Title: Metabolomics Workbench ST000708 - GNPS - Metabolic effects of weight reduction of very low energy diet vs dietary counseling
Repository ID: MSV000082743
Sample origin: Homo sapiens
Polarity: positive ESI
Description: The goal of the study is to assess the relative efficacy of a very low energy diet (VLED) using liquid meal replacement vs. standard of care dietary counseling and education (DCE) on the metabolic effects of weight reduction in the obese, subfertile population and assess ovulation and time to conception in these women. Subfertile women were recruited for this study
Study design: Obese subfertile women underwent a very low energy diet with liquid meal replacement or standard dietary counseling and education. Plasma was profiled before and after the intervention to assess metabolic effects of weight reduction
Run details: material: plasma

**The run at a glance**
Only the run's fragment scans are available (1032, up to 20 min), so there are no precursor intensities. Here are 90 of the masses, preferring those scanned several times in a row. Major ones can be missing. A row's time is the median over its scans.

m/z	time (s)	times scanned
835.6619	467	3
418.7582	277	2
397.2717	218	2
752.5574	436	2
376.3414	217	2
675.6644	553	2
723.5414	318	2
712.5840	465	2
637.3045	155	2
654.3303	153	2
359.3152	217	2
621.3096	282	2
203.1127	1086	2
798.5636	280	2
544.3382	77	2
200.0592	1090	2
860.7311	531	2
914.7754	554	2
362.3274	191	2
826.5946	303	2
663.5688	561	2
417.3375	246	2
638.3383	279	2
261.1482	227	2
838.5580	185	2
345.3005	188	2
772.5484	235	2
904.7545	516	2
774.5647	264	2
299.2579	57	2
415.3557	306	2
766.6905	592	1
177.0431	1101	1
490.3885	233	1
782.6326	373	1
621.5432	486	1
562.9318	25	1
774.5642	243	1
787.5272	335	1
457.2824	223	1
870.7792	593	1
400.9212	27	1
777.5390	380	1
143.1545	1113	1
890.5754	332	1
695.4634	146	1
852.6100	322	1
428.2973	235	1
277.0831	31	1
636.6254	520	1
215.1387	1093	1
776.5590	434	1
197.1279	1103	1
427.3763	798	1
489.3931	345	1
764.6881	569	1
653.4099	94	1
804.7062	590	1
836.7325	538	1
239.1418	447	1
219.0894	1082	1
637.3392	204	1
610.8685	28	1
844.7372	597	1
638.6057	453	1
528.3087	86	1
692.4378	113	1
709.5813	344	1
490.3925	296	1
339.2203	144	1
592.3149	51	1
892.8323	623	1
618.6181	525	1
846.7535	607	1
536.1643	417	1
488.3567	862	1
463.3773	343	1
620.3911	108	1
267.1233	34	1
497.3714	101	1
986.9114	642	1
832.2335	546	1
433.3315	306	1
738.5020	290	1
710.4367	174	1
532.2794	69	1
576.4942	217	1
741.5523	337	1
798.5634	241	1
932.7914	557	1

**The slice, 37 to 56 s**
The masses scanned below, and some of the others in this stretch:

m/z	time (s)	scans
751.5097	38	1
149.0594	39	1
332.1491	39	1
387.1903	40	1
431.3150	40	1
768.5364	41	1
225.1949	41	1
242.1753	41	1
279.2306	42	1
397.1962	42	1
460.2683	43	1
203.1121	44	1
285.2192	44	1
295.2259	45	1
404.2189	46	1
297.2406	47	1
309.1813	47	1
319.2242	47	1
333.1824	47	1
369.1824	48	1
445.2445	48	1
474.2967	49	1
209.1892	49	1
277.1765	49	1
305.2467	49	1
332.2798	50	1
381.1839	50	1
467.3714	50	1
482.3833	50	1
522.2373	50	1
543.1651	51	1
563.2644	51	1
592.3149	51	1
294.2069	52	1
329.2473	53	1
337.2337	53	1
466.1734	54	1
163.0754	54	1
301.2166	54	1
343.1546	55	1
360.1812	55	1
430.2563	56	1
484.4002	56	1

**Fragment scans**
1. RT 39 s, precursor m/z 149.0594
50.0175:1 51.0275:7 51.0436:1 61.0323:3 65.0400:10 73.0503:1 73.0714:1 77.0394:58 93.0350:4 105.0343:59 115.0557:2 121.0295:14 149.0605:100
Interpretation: Best ion formula, uncertain: C9H9O2+. This spectrum alone may not be enough to confirm it. (p = 0.71).
Possible structures (probability): 2-Hydroxyethyl benzoate, O=C(OCCO)c1ccccc1 as [M+H-H2O]+, p=0.25; 2-phenyl-1,3-dioxolan-2-ol, OC1(c2ccccc2)OCCO1 as [M+H-H2O]+, p=0.04; Vinyl benzoate, C=COC(=O)c1ccccc1 as [M+H]+, p=0.04; Cinnamic acid, O=C(O)C=Cc1ccccc1 as [M+H]+, p=0.03; none of these, p=0.64

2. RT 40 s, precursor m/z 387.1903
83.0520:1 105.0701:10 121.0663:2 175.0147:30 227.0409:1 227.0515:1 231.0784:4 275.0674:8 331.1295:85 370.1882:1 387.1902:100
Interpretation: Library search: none. No confident formula. Losses from the precursor: C4H8 to 331.1295. Low-mass fragments fit 105.0701 C8H9+.

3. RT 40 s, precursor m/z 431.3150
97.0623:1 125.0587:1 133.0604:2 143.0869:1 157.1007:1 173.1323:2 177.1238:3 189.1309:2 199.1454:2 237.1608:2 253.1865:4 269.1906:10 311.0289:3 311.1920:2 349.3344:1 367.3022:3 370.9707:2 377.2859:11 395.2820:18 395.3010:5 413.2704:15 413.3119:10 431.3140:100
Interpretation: Best ion formula, uncertain: C27H43O4+.

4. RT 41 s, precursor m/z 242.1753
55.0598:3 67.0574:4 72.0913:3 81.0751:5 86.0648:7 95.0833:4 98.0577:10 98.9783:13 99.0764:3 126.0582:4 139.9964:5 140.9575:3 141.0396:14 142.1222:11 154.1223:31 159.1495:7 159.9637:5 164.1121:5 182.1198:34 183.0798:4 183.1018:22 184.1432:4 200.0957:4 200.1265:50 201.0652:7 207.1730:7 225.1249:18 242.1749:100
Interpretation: Fragment formulas: 183.1018 C10H15O3+, 154.1223 C9H16NO+, 142.1222 C8H16NO+. Ion C13H24NO3+, likely [M+H]+ of C13H23NO3; structure open.

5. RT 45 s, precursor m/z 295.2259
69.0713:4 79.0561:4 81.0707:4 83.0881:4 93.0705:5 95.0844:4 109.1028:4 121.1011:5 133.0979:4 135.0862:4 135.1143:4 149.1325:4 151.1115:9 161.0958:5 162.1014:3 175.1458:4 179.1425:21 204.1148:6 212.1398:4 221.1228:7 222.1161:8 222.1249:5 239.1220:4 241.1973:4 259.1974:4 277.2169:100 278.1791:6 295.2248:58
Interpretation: Assigned product ions: 277.2169 C18H29O2+, 179.1425 C12H19O+, 151.1115 C10H15O+, 121.1011 C9H13+. Ion C18H31O3+, likely [M+H]+ of C18H30O3; structure open. (p = 0.90)

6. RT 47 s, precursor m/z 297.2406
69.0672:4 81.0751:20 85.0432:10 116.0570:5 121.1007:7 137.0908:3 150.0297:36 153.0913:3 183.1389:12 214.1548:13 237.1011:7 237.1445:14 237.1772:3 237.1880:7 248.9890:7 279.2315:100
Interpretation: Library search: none. No confident formula. Losses from the precursor: H2O to 279.2315. Low-mass fragments fit 121.1007 C9H13+.

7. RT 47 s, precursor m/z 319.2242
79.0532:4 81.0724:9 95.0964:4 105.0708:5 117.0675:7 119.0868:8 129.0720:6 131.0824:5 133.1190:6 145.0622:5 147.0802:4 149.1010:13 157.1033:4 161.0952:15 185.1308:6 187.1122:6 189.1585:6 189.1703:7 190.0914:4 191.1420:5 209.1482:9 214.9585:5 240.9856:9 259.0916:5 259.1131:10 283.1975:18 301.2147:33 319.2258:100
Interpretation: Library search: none. No confident formula. Losses from the precursor: H2O to 301.2147. Low-mass fragments fit 105.0708 C8H9+.

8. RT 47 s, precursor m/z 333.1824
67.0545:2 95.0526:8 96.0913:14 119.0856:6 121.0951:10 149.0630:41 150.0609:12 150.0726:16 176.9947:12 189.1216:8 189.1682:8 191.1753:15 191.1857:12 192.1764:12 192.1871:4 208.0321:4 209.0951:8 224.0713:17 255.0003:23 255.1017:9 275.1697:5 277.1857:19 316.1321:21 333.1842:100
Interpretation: Elutes with scan 5, and the two masses fit one molecule, C18H30O3, as [M+H]+ there and [M+K]+ here. So this ion is probably C18H30KO3+.

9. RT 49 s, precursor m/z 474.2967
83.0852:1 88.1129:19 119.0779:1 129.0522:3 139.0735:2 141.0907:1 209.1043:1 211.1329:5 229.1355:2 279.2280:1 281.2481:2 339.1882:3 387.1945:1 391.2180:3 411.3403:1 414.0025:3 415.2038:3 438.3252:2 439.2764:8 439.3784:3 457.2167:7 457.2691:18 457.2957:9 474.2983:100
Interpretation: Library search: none. No confident formula. Losses from the precursor: NH3 to 457.2691. Low-mass fragments fit 88.1129 C5H14N+.

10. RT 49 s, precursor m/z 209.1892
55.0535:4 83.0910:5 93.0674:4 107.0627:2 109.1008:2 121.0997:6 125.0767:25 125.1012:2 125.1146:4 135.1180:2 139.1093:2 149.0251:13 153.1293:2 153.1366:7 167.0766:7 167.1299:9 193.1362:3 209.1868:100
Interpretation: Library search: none. No confident formula. Low-mass fragments fit 109.1008 C8H13+, 55.0535 C4H7+.

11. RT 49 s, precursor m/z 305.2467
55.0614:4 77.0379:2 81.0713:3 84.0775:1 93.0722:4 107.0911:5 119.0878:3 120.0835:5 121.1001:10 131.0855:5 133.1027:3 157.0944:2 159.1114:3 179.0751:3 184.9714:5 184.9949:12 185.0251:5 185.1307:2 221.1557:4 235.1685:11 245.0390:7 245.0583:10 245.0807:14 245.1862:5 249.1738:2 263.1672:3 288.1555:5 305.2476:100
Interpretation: Fragments: 235.1685 C15H23O2+, 131.0855 C10H11+, 121.1001 C9H13+, 77.0379 C6H5+. Best ion formula, uncertain: C20H33O2+.

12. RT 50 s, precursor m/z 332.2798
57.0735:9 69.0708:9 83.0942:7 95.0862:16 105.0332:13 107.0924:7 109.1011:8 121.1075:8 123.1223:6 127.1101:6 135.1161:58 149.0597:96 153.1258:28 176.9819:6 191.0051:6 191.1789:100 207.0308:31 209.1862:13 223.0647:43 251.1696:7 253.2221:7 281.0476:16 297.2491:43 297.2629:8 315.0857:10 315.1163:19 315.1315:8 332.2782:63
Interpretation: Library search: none. No confident formula. Low-mass fragments fit 109.1011 C8H13+, 95.0862 C7H11+, 69.0708 C5H9+.

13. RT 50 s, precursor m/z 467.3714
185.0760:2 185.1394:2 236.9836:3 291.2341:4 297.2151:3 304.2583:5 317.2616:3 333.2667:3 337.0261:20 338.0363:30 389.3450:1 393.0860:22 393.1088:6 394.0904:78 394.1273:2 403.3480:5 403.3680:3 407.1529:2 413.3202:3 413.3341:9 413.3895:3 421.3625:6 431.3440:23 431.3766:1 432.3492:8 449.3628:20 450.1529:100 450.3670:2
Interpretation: Best ion formula, uncertain: C28H51O5+. This spectrum alone may not be enough to confirm it. Some main peaks are unassigned, so the spectrum may be mixed.

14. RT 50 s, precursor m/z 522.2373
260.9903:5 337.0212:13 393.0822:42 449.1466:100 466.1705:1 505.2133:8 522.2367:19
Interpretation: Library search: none. Candidate ion formulas, none certain: C23H40NO10S+, score 0.18.

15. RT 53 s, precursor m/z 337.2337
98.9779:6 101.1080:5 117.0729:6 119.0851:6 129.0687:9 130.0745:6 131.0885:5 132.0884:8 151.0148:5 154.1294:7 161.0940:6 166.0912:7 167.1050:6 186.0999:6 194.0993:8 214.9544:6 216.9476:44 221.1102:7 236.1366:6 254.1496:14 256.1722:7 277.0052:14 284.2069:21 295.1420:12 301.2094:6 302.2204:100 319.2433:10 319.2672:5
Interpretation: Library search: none. No confident formula. Low-mass fragments fit 119.0851 C9H11+, 101.1080 C5H13N2+.

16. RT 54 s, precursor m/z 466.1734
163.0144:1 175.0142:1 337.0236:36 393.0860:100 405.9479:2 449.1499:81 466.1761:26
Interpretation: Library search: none. Candidate ion formulas, none certain: C28H24N3O4+, score 0.26; C26H25N3NaO4+, score 0.08. Losses from the precursor: NH3 to 449.1499.

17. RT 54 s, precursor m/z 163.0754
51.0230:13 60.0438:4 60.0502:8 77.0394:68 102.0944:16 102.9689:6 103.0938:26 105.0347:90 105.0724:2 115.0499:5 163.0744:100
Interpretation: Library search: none. No confident formula. Low-mass fragments fit 77.0394 C6H5+, 51.0230 C4H3+.

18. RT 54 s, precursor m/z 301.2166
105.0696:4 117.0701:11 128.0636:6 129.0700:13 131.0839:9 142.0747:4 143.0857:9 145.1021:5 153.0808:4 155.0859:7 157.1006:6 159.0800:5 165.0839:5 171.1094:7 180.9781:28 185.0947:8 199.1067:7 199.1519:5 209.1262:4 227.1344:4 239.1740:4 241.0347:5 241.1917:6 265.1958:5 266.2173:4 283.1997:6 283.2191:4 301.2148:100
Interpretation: Assigned product ions: 129.0700 C10H9+, 117.0701 C9H9+. Best ion formula, uncertain: C20H29O2+.

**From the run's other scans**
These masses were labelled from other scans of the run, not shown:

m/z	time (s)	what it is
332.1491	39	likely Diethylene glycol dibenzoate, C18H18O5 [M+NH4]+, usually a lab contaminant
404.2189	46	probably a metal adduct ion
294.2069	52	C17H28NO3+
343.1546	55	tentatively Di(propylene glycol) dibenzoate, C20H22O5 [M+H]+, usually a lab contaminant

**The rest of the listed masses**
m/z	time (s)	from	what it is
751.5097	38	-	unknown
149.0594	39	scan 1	tentatively C9H9O2+
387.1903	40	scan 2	unknown
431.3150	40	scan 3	tentatively C27H43O4+
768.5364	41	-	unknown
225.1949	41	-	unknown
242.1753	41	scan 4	probably C13H23NO3 [M+H]+
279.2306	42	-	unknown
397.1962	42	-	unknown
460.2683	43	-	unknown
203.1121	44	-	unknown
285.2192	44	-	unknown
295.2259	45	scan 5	probably C18H30O3 [M+H]+
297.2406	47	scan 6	unknown
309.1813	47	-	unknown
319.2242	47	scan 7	unknown
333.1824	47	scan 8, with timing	probably [M+K]+ of the molecule that gives 295.2259 (C18H30O3)
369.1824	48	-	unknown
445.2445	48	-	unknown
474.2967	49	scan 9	unknown
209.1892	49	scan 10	unknown
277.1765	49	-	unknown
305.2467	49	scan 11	tentatively C20H33O2+
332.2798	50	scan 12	unknown
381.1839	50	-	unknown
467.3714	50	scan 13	tentatively C28H51O5+ (the spectrum may be mixed)
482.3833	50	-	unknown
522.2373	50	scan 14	unknown
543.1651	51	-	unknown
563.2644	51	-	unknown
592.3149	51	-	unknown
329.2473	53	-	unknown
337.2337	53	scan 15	unknown
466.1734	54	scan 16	unknown
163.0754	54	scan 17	unknown
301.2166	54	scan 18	tentatively C20H29O2+
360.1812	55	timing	probably [M+NH4]+ of the molecule that gives 343.1546 (tentatively Di(propylene glycol) dibenzoate), usually a lab contaminant
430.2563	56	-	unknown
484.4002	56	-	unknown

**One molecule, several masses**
- At 45 s, 2 masses probably come from one molecule, C18H30O3: 295.2259 [M+H]+ and 333.1824 [M+K]+.
- At 55 s, 2 masses probably come from one molecule, tentatively Di(propylene glycol) dibenzoate (C20H22O5), usually a lab contaminant: 343.1546 [M+H]+ and 360.1812 [M+NH4]+.